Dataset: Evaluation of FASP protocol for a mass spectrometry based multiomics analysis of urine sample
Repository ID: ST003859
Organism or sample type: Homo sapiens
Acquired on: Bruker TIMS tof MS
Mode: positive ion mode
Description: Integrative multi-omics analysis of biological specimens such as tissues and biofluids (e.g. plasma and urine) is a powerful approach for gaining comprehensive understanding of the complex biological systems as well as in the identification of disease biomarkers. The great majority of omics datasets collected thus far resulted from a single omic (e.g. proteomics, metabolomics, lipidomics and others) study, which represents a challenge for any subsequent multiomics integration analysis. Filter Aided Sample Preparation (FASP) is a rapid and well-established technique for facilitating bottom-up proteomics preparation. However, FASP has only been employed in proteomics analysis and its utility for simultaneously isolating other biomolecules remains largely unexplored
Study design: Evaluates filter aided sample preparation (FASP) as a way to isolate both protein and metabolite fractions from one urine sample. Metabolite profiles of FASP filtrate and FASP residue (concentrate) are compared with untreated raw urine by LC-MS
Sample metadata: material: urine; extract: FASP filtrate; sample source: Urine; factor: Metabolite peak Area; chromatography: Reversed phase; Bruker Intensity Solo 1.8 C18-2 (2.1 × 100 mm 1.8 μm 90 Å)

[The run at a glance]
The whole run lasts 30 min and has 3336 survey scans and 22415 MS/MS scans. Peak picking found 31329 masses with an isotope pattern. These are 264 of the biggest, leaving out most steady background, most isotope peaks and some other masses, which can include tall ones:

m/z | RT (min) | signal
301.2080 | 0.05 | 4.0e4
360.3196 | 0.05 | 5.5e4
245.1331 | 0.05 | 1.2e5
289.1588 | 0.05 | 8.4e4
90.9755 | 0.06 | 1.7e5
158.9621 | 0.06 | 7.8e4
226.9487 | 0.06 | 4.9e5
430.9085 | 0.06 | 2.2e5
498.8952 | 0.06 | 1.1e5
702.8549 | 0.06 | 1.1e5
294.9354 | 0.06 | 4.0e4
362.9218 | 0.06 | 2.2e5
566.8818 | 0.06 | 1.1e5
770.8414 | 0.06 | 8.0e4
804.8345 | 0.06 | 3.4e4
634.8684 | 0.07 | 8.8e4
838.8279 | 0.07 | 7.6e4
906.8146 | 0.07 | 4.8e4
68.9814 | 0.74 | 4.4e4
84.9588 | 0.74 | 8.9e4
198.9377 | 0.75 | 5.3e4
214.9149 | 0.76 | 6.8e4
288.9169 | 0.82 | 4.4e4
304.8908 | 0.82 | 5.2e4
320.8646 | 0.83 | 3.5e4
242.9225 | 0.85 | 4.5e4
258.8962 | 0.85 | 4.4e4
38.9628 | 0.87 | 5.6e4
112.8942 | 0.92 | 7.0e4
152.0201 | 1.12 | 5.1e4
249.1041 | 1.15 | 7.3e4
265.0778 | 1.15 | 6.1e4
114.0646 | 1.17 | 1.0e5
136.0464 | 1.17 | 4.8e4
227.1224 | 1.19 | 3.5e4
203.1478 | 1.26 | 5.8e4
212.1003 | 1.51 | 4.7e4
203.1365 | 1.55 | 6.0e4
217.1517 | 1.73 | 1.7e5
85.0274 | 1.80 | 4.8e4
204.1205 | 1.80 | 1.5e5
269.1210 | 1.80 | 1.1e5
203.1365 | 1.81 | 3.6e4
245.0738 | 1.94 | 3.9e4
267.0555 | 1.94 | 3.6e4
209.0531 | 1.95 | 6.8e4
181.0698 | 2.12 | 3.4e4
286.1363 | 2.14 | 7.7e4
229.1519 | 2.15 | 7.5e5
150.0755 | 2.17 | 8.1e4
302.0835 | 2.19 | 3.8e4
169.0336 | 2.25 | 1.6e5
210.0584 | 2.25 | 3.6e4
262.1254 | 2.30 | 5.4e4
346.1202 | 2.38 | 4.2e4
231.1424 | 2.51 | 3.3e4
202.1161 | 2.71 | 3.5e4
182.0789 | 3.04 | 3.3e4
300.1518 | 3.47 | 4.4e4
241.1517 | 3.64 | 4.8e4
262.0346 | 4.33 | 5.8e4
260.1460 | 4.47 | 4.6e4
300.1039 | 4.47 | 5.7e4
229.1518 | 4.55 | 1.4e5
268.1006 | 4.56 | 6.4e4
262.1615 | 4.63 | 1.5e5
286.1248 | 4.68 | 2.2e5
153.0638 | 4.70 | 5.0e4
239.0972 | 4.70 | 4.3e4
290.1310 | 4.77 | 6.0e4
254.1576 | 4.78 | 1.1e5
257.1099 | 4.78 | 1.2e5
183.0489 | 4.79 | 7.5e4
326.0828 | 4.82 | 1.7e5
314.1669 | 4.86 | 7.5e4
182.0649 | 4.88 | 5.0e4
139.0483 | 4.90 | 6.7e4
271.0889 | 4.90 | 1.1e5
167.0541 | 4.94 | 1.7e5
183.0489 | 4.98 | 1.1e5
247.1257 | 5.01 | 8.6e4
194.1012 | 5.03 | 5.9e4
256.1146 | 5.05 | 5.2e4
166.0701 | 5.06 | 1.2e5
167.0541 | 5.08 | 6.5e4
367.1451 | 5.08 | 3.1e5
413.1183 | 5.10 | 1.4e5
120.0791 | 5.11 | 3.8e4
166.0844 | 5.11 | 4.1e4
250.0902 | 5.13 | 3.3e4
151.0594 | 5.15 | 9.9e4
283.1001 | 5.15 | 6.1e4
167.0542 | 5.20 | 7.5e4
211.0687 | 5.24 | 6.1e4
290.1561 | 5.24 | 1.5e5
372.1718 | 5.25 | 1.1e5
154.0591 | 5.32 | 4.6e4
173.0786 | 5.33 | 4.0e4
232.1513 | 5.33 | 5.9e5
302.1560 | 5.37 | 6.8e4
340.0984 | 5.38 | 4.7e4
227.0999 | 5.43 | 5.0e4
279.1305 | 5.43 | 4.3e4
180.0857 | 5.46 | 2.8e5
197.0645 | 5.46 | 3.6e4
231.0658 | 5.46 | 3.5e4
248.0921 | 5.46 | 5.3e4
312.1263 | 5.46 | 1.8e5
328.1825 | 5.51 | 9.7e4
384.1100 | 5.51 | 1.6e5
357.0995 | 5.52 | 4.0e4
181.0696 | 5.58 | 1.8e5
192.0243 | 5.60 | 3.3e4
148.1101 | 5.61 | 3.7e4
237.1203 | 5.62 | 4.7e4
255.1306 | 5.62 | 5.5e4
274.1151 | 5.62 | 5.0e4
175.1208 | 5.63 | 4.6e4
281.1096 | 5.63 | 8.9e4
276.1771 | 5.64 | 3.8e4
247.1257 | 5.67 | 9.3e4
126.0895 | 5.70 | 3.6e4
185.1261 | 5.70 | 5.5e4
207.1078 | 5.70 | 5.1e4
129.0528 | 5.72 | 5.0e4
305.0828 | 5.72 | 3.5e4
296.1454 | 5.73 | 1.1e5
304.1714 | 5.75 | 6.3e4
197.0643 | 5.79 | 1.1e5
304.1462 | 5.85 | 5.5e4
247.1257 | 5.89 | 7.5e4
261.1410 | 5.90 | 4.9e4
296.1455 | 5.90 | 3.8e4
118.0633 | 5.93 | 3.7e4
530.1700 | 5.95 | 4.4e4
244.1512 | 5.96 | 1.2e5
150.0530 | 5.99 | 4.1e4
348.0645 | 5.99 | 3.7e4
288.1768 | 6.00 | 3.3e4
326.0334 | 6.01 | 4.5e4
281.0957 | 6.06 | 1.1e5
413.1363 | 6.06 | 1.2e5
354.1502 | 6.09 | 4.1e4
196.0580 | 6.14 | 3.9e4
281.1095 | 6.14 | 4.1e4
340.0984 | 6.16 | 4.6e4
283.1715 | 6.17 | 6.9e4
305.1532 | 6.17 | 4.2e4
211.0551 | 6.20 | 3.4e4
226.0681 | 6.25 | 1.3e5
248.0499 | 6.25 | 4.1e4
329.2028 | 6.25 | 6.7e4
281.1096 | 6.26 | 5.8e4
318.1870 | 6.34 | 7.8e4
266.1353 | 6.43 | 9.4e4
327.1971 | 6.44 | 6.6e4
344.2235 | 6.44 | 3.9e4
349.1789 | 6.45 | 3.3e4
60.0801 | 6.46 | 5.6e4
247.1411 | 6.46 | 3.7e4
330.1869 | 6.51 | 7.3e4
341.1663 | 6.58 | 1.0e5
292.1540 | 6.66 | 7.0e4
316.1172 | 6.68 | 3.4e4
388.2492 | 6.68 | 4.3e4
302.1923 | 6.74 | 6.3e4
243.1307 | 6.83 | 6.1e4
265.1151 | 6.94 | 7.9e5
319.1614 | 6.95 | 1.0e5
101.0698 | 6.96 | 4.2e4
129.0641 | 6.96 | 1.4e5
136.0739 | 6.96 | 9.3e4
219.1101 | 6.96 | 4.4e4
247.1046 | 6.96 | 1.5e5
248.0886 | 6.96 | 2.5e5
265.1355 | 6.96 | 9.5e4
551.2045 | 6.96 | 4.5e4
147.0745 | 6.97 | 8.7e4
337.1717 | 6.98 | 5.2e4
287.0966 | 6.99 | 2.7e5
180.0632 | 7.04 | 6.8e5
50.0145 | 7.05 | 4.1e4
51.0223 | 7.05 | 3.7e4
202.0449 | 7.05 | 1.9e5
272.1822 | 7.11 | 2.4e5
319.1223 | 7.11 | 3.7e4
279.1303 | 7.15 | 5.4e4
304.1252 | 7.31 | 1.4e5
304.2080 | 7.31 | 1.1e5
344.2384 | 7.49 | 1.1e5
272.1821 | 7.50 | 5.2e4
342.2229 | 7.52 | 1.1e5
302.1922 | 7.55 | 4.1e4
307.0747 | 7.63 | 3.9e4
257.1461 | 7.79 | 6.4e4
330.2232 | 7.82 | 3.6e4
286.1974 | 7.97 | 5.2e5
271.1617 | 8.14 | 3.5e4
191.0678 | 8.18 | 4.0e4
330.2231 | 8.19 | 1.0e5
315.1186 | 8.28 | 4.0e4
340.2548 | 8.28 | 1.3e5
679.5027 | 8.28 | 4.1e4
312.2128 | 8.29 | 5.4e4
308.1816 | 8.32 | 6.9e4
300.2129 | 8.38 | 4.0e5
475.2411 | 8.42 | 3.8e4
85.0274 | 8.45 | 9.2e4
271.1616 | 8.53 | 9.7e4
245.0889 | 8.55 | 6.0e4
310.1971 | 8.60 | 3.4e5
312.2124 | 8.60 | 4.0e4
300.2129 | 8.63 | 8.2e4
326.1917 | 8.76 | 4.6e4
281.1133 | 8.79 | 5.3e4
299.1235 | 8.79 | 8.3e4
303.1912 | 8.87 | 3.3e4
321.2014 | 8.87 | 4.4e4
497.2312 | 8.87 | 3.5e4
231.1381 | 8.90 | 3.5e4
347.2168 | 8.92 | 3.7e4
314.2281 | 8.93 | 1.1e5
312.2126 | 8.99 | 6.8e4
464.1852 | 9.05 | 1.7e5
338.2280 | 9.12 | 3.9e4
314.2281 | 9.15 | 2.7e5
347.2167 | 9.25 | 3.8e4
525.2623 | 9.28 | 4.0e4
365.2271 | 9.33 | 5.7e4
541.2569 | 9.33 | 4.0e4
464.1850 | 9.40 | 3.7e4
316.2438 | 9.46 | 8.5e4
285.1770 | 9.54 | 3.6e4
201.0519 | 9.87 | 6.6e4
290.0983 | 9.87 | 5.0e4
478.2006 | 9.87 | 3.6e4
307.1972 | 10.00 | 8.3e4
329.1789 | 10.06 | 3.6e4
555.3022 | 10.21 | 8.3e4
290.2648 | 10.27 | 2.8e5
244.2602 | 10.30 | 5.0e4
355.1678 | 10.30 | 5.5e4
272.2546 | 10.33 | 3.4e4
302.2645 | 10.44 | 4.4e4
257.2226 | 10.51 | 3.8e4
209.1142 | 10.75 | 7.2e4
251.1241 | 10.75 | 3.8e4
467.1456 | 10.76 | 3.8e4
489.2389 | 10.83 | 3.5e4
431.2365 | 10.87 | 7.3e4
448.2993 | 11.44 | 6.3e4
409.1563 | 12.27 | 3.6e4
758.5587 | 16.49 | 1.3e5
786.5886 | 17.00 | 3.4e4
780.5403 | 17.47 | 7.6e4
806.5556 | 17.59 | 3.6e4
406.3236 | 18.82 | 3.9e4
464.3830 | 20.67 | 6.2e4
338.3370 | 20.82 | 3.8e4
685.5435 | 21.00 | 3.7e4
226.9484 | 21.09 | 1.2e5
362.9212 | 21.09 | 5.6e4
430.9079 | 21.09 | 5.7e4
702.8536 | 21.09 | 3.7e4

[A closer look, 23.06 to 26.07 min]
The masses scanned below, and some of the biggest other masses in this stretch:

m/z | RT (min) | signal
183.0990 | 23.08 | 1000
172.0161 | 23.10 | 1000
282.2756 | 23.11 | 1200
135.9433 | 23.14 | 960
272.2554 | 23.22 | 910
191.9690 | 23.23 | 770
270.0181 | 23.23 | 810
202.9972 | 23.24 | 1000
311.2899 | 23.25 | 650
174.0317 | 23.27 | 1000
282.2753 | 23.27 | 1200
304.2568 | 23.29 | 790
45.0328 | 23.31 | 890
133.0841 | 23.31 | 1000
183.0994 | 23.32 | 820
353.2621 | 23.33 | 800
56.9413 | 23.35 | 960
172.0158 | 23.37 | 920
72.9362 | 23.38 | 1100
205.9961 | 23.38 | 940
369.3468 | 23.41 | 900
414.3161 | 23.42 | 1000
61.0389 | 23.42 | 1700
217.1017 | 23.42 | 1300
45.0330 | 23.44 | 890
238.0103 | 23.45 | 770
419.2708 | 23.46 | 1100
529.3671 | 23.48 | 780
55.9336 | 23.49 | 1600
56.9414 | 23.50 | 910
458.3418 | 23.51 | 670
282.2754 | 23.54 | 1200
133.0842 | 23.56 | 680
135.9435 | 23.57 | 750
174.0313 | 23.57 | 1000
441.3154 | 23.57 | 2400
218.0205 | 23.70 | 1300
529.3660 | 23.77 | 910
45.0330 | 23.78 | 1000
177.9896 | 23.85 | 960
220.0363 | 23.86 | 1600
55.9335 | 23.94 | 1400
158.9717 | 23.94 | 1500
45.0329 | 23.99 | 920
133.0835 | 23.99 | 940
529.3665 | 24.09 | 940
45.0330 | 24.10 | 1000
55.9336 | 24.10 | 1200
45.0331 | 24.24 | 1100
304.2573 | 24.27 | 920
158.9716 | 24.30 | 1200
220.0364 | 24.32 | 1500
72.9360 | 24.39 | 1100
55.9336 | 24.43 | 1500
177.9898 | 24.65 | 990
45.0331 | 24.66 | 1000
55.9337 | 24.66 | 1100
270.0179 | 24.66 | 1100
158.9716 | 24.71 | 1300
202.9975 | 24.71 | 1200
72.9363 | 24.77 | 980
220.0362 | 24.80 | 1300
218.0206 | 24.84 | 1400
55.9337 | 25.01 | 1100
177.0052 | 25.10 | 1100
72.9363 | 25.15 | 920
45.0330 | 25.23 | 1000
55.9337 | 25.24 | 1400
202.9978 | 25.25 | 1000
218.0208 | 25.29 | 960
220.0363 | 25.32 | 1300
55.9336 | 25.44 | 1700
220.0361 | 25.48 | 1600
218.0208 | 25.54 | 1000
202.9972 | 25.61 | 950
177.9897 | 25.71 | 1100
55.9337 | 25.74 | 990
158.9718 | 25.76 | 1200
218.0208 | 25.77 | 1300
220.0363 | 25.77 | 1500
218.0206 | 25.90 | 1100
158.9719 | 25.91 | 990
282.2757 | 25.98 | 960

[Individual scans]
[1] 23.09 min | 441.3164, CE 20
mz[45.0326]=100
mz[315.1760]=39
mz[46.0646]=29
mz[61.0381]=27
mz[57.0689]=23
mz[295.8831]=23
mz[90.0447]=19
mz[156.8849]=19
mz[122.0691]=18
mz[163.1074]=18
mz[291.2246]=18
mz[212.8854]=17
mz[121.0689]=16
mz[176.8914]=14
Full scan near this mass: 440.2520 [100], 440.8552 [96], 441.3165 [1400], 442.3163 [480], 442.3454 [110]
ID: Tentative composition C25H45O6+. A better scan would help confirm this. Much of the strong signal is not assigned to this ion.

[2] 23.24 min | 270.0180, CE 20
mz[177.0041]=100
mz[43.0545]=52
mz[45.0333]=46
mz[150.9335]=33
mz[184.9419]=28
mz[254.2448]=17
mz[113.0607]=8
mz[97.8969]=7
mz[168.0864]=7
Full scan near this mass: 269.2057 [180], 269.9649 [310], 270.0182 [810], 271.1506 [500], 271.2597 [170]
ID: By mass alone: 45.0333 C2H5O+, 43.0545 C3H7+. No formula scored well. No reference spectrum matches.

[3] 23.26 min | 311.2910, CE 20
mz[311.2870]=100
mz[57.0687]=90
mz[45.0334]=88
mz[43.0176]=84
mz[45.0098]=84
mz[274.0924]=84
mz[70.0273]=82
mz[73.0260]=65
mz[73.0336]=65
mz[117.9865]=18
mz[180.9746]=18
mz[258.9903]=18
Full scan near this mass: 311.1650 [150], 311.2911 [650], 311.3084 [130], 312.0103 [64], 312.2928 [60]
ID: By mass alone: 70.0273 C3H4NO+, 57.0687 C4H9+, 45.0334 C2H5O+, 43.0176 C2H3O+. No formula scored well. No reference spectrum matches.

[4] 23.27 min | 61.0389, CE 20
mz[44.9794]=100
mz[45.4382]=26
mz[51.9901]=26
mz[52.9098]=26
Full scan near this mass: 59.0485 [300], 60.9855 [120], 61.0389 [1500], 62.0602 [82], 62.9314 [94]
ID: Tentative composition CH5N2O+. Much of the strong signal is not assigned to this ion.

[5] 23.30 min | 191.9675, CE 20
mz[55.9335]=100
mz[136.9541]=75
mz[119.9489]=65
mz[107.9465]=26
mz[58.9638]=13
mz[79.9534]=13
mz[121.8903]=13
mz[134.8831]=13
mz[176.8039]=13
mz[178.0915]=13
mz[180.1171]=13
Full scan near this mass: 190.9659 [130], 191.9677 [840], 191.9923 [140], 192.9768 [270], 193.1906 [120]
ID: Reads as inorganic or metal-containing ion.

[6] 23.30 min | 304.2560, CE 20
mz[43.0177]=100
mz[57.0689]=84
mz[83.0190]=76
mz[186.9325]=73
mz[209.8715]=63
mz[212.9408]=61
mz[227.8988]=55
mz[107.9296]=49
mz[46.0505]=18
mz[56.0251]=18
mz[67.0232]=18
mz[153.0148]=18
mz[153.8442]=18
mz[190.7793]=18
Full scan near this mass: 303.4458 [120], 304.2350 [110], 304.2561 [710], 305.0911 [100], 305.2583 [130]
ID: Tentative composition C18H35NNaO+. Another ion of the same compound would help confirm this. Much of the strong signal is not assigned to this ion.

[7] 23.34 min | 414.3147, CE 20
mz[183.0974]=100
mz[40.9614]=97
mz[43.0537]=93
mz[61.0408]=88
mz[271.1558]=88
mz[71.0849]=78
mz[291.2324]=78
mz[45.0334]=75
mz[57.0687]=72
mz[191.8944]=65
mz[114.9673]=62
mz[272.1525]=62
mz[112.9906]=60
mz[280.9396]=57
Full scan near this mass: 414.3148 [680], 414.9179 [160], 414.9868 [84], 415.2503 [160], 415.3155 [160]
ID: Tentative composition C23H44NO5+. Another ion of the same compound would help confirm this. Much of the strong signal is not assigned to this ion.

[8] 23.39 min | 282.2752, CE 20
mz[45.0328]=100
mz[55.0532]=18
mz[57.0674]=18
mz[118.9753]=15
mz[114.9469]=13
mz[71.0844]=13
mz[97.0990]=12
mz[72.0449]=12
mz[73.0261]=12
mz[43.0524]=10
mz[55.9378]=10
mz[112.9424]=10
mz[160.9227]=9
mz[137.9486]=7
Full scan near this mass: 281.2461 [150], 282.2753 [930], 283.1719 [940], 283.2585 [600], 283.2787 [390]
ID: Tentative composition C18H36NO+. A better scan would help confirm this.

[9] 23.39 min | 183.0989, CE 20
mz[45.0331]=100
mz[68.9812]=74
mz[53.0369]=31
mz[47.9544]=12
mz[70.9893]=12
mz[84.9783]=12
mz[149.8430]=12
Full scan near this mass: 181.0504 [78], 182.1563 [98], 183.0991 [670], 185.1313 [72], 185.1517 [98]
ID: Tentative composition C10H15O3+. A better scan would help confirm this.

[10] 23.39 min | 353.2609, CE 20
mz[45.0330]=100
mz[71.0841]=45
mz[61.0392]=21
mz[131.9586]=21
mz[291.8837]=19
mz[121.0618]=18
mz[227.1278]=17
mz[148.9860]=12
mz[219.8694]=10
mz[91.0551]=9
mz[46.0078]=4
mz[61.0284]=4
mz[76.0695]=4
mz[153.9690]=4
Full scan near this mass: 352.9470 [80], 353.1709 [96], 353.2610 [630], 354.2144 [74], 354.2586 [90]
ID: By mass alone: 71.0841 C5H11+, 45.0330 C2H5O+. No formula scored well. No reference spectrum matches.

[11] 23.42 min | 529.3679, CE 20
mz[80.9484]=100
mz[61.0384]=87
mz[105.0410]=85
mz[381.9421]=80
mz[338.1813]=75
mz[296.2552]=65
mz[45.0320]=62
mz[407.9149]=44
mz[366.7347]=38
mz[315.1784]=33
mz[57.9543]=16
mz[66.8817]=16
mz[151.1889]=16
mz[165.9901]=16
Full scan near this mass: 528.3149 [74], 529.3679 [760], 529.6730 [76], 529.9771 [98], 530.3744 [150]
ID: By mass alone: 45.0320 C2H5O+. No formula scored well. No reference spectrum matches.

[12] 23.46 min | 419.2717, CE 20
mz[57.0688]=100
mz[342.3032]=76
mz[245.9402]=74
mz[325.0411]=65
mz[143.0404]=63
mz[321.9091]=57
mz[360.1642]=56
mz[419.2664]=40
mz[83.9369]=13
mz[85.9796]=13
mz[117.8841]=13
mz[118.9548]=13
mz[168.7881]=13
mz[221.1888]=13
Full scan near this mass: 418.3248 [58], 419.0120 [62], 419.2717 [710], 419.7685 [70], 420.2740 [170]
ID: Tentative composition C23H40NaO5+. Another ion of the same compound would help confirm this. Much of the strong signal is not assigned to this ion.

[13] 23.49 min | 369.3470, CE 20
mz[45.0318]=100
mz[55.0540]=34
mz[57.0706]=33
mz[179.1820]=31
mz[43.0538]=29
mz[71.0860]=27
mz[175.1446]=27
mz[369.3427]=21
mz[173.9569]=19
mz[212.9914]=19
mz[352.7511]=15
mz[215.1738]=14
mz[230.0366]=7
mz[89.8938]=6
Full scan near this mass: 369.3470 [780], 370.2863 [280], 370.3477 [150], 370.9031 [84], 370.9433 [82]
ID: Candidate ion formulas, none certain: C22H45N2O2+ 0.50. If right, neutral C22H44N2O2, [M+H]+. Assuming C22H45N2O2+: fragments: 57.0706 C4H9+, 55.0540 C4H7+, 45.0318 C2H5O+. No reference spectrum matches.

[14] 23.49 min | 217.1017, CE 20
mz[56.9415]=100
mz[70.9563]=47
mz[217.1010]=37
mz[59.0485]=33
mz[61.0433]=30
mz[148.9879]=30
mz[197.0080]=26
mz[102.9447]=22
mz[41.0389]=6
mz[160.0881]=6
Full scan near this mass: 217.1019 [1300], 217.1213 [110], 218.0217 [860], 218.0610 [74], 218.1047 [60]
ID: Reads as inorganic or metal-containing ion. A better scan would help confirm this.

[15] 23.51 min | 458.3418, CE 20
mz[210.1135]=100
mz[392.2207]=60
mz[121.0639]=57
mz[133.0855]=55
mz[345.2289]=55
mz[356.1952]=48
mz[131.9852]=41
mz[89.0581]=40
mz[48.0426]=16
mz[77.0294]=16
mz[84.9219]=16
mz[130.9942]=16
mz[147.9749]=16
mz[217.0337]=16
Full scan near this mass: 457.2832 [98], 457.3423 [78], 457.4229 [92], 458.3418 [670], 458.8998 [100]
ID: Tentative composition C25H48NO6+. Another ion of the same compound would help confirm this.

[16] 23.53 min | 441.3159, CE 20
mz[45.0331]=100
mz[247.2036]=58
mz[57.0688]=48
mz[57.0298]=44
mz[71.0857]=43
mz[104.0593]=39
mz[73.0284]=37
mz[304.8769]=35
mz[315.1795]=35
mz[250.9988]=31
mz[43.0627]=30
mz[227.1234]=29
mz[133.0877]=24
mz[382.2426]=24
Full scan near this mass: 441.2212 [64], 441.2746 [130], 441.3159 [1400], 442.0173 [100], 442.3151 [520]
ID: Tentatively CCCCCCCCCc1ccc(OCCOCCOCCOCCOCCO)cc1 (C25H44O6, [M+H]+). A better scan would help confirm this.
Candidates for C25H44O6 [M+H]+, with the chance of each: CCCCCCCCCc1ccc(OCCOCCOCCOCCOCCO)cc1, p=66% | something else, p=34%

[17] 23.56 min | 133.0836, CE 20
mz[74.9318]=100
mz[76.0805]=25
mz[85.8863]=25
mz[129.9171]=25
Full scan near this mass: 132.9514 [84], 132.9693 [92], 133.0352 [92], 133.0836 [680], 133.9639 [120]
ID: The ion is C6H13O3+. A better scan would help confirm this. Much of the strong signal is not assigned to this ion.

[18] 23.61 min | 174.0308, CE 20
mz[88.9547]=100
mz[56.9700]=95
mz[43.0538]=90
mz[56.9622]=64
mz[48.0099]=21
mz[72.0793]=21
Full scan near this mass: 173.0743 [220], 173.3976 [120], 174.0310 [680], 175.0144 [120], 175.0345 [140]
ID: By mass alone: 43.0538 C3H7+. No formula scored well. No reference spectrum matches.

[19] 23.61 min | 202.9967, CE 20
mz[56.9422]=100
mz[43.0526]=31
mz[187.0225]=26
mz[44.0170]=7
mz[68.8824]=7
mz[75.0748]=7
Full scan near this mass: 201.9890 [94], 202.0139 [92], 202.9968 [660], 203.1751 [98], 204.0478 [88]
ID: Reads as inorganic or metal-containing ion. A better scan would help confirm this.

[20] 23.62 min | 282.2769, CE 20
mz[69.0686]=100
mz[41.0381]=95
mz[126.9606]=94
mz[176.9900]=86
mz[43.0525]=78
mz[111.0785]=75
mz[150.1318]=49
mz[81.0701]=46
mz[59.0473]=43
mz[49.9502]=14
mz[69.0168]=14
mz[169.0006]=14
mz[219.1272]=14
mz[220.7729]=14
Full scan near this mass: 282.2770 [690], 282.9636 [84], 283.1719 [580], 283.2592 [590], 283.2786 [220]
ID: Tentative composition C18H36NO+. A better scan would help confirm this.

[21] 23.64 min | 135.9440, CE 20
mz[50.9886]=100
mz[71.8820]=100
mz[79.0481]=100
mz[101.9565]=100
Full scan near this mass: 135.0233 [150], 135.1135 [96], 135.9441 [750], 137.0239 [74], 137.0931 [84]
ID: Reads as inorganic or metal-containing ion. A better scan would help confirm this.

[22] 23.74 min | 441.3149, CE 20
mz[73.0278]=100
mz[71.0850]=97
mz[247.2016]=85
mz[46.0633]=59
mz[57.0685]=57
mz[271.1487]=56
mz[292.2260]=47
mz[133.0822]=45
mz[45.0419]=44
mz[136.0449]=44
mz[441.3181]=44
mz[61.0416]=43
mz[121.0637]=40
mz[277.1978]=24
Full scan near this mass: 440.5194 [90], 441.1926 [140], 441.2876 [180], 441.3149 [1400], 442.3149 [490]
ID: Tentatively CCCCCCCCCc1ccc(OCCOCCOCCOCCOCCO)cc1 (C25H44O6, [M+H]+). A better scan would help confirm this.
Candidates for C25H44O6 [M+H]+, with the chance of each: CCCCCCCCCc1ccc(OCCOCCOCCOCCOCCO)cc1, p=66% | something else, p=34%

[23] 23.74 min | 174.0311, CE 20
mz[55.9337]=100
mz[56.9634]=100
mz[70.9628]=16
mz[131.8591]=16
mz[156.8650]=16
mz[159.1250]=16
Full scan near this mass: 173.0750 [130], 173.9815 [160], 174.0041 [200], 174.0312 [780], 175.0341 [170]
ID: Reads as inorganic or metal-containing ion.

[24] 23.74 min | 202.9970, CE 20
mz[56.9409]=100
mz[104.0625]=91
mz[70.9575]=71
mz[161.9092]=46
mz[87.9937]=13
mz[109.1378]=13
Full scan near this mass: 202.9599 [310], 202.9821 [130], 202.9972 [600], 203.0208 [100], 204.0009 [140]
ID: Reads as inorganic or metal-containing ion. The spectrum may be mixed.

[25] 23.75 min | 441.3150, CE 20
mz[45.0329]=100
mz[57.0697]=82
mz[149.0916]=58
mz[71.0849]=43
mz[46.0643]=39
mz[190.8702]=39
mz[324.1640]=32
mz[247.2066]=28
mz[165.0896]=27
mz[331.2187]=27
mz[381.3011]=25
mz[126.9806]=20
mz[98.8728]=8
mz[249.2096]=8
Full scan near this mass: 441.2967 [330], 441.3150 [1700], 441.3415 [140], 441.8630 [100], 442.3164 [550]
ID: Tentatively CCCCCCCCCc1ccc(OCCOCCOCCOCCOCCO)cc1 (C25H44O6, [M+H]+). A better scan would help confirm this.
Candidates for C25H44O6 [M+H]+, with the chance of each: CCCCCCCCCc1ccc(OCCOCCOCCOCCOCCO)cc1, p=66% | something else, p=34%

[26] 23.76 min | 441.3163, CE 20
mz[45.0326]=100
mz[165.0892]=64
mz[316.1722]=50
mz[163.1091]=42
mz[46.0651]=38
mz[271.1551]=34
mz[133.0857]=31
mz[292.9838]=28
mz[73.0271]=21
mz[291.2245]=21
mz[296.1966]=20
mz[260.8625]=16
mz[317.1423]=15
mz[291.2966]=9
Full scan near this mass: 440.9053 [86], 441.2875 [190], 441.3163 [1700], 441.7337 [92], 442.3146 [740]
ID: Tentatively CCCCCCCCCc1ccc(OCCOCCOCCOCCOCCO)cc1 (C25H44O6, [M+H]+). A better scan would help confirm this.
Candidates for C25H44O6 [M+H]+, with the chance of each: CCCCCCCCCc1ccc(OCCOCCOCCOCCOCCO)cc1, p=66% | something else, p=34%

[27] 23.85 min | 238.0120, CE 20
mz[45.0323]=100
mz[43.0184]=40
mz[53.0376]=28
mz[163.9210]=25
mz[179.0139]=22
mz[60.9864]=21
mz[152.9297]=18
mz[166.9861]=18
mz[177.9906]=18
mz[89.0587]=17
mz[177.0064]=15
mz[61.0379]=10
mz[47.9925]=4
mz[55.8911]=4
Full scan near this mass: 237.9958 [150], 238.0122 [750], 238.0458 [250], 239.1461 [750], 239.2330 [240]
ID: Losses from the precursor: C2H4O2 to 177.9906. By mass alone: 89.0587 C4H9O2+, 45.0323 C2H5O+, 43.0184 C2H3O+. No formula scored well. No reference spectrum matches.

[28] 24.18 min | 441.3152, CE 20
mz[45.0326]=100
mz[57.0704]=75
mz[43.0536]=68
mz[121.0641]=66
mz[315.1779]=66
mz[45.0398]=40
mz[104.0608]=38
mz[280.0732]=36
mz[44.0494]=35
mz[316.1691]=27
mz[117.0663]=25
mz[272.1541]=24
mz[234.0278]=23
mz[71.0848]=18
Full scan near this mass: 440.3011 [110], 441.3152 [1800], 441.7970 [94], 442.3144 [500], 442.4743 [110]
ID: By mass alone: 71.0848 C5H11+, 57.0704 C4H9+, 45.0326 C2H5O+, 44.0494 C2H6N+, 43.0536 C3H7+. No formula scored well. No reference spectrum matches.

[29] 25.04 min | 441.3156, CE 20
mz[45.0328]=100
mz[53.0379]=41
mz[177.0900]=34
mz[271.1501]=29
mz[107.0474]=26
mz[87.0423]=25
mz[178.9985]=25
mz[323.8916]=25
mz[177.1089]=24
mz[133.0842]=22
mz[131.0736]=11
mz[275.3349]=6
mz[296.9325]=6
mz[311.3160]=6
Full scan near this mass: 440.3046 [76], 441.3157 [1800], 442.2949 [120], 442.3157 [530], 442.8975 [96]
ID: Tentative composition C25H45O6+. A better scan would help confirm this.
Candidates for C25H44O6 [M+H]+, with the chance of each: CCCCCCCCCc1ccc(OCCOCCOCCOCCOCCO)cc1, p=29% | CCCCCCCCCc1ccccc1OCCOCCOCCOCCOCCO, p=3% | something else, p=68%

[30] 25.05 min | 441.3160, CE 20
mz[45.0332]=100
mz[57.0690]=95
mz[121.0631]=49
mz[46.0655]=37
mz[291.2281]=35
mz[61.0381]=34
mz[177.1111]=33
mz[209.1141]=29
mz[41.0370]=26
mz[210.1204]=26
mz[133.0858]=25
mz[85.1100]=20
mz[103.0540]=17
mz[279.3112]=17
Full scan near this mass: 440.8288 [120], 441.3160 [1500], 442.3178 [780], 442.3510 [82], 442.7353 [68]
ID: Tentative composition C25H45O6+. A better scan would help confirm this.
Candidates for C25H44O6 [M+H]+, with the chance of each: CCCCCCCCCc1ccc(OCCOCCOCCOCCOCCO)cc1, p=29% | CCCCCCCCCc1ccccc1OCCOCCOCCOCCOCCO, p=3% | something else, p=68%

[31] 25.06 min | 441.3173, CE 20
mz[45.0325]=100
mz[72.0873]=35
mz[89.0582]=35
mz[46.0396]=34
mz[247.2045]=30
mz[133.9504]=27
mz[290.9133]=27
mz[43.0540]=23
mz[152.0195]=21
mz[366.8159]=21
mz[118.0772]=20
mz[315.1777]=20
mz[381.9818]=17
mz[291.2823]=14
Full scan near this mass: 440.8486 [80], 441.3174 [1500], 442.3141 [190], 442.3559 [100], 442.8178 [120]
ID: Tentative composition C25H45O6+. A better scan would help confirm this.
Candidates for C25H44O6 [M+H]+, with the chance of each: CCCCCCCCCc1ccc(OCCOCCOCCOCCOCCO)cc1, p=29% | CCCCCCCCCc1ccccc1OCCOCCOCCOCCOCCO, p=3% | something else, p=68%

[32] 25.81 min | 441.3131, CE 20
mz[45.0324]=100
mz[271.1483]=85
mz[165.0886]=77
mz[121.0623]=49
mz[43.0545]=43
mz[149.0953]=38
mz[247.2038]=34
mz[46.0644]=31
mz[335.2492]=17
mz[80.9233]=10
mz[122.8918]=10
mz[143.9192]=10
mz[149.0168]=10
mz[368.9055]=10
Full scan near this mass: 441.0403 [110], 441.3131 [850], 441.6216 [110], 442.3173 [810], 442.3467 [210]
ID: By mass alone: 46.0644 C2H8N+, 45.0324 C2H5O+, 43.0545 C3H7+. No formula scored well. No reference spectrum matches.

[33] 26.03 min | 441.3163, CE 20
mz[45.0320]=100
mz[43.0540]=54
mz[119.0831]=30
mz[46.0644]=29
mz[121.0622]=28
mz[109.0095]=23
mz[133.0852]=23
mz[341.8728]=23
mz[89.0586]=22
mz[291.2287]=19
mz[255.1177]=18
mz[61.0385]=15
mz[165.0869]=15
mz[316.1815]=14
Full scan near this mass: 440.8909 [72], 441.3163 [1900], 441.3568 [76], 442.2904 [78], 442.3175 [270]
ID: By mass alone: 89.0586 C4H9O2+, 46.0644 C2H8N+, 45.0320 C2H5O+, 43.0540 C3H7+. No formula scored well. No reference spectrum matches.

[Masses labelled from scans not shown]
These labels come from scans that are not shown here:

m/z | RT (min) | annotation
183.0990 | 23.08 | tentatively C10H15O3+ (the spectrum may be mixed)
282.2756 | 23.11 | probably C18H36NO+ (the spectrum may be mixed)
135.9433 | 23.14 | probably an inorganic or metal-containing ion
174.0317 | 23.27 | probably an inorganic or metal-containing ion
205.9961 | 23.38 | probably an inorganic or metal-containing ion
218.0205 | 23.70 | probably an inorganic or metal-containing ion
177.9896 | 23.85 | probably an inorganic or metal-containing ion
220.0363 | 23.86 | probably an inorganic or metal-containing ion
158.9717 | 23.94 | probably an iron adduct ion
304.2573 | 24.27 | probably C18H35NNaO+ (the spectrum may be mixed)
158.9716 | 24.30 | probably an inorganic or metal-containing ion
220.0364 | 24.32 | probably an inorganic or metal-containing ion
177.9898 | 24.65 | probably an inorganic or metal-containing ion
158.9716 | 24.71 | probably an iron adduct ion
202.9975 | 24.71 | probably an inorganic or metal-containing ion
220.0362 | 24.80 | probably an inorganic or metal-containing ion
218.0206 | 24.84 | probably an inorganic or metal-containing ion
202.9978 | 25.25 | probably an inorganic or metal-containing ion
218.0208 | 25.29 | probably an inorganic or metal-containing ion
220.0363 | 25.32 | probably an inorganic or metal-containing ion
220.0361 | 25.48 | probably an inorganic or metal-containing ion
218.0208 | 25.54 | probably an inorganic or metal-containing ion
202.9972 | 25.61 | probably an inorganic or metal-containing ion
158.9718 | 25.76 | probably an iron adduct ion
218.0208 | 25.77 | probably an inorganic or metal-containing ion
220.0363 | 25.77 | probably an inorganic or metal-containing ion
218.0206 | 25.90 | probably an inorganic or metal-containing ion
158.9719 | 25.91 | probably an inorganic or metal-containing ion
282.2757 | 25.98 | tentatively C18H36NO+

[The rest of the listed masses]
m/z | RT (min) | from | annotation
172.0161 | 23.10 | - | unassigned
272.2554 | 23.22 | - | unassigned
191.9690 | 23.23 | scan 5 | probably an inorganic or metal-containing ion
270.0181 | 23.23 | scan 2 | unassigned
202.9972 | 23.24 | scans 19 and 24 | probably an inorganic or metal-containing ion
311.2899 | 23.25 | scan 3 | unassigned
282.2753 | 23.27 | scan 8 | tentatively C18H36NO+
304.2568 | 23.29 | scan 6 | tentatively C18H35NNaO+ (the spectrum may be mixed)
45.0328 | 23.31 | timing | probably an in-source fragment of the molecule that gives 183.0994 (tentatively C10H15O3+)
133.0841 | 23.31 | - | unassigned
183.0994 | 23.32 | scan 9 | tentatively C10H15O3+
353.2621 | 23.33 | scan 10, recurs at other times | unassigned (perhaps background, or a peak's tail)
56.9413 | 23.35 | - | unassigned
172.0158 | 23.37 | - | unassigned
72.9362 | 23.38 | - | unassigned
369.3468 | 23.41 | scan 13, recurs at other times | unassigned (perhaps background, or a peak's tail)
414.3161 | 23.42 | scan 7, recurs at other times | tentatively C23H44NO5+ (the spectrum may be mixed) (perhaps background, or a peak's tail)
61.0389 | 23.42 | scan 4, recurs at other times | tentatively CH5N2O+ (the spectrum may be mixed) (perhaps background, or a peak's tail)
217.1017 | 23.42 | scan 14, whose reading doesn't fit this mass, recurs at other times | unassigned (perhaps background, or a peak's tail)
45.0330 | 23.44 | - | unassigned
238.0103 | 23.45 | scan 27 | unassigned
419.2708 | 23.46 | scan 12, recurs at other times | tentatively C23H40NaO5+ (the spectrum may be mixed) (perhaps background, or a peak's tail)
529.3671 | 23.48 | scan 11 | unassigned
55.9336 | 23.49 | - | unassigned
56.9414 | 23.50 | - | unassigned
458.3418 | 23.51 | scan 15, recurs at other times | tentatively C25H48NO6+ (perhaps background, or a peak's tail)
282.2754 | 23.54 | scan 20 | tentatively C18H36NO+
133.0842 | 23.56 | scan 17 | probably C6H13O3+ (the spectrum may be mixed)
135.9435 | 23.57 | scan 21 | probably an inorganic or metal-containing ion
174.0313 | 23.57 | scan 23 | probably an inorganic or metal-containing ion
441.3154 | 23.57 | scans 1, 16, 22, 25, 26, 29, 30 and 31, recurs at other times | tentatively CCCCCCCCCc1ccc(OCCOCCOCCOCCOCCO)cc1, C25H44O6 [M+H]+, usually a lab contaminant (perhaps background, or a peak's tail)
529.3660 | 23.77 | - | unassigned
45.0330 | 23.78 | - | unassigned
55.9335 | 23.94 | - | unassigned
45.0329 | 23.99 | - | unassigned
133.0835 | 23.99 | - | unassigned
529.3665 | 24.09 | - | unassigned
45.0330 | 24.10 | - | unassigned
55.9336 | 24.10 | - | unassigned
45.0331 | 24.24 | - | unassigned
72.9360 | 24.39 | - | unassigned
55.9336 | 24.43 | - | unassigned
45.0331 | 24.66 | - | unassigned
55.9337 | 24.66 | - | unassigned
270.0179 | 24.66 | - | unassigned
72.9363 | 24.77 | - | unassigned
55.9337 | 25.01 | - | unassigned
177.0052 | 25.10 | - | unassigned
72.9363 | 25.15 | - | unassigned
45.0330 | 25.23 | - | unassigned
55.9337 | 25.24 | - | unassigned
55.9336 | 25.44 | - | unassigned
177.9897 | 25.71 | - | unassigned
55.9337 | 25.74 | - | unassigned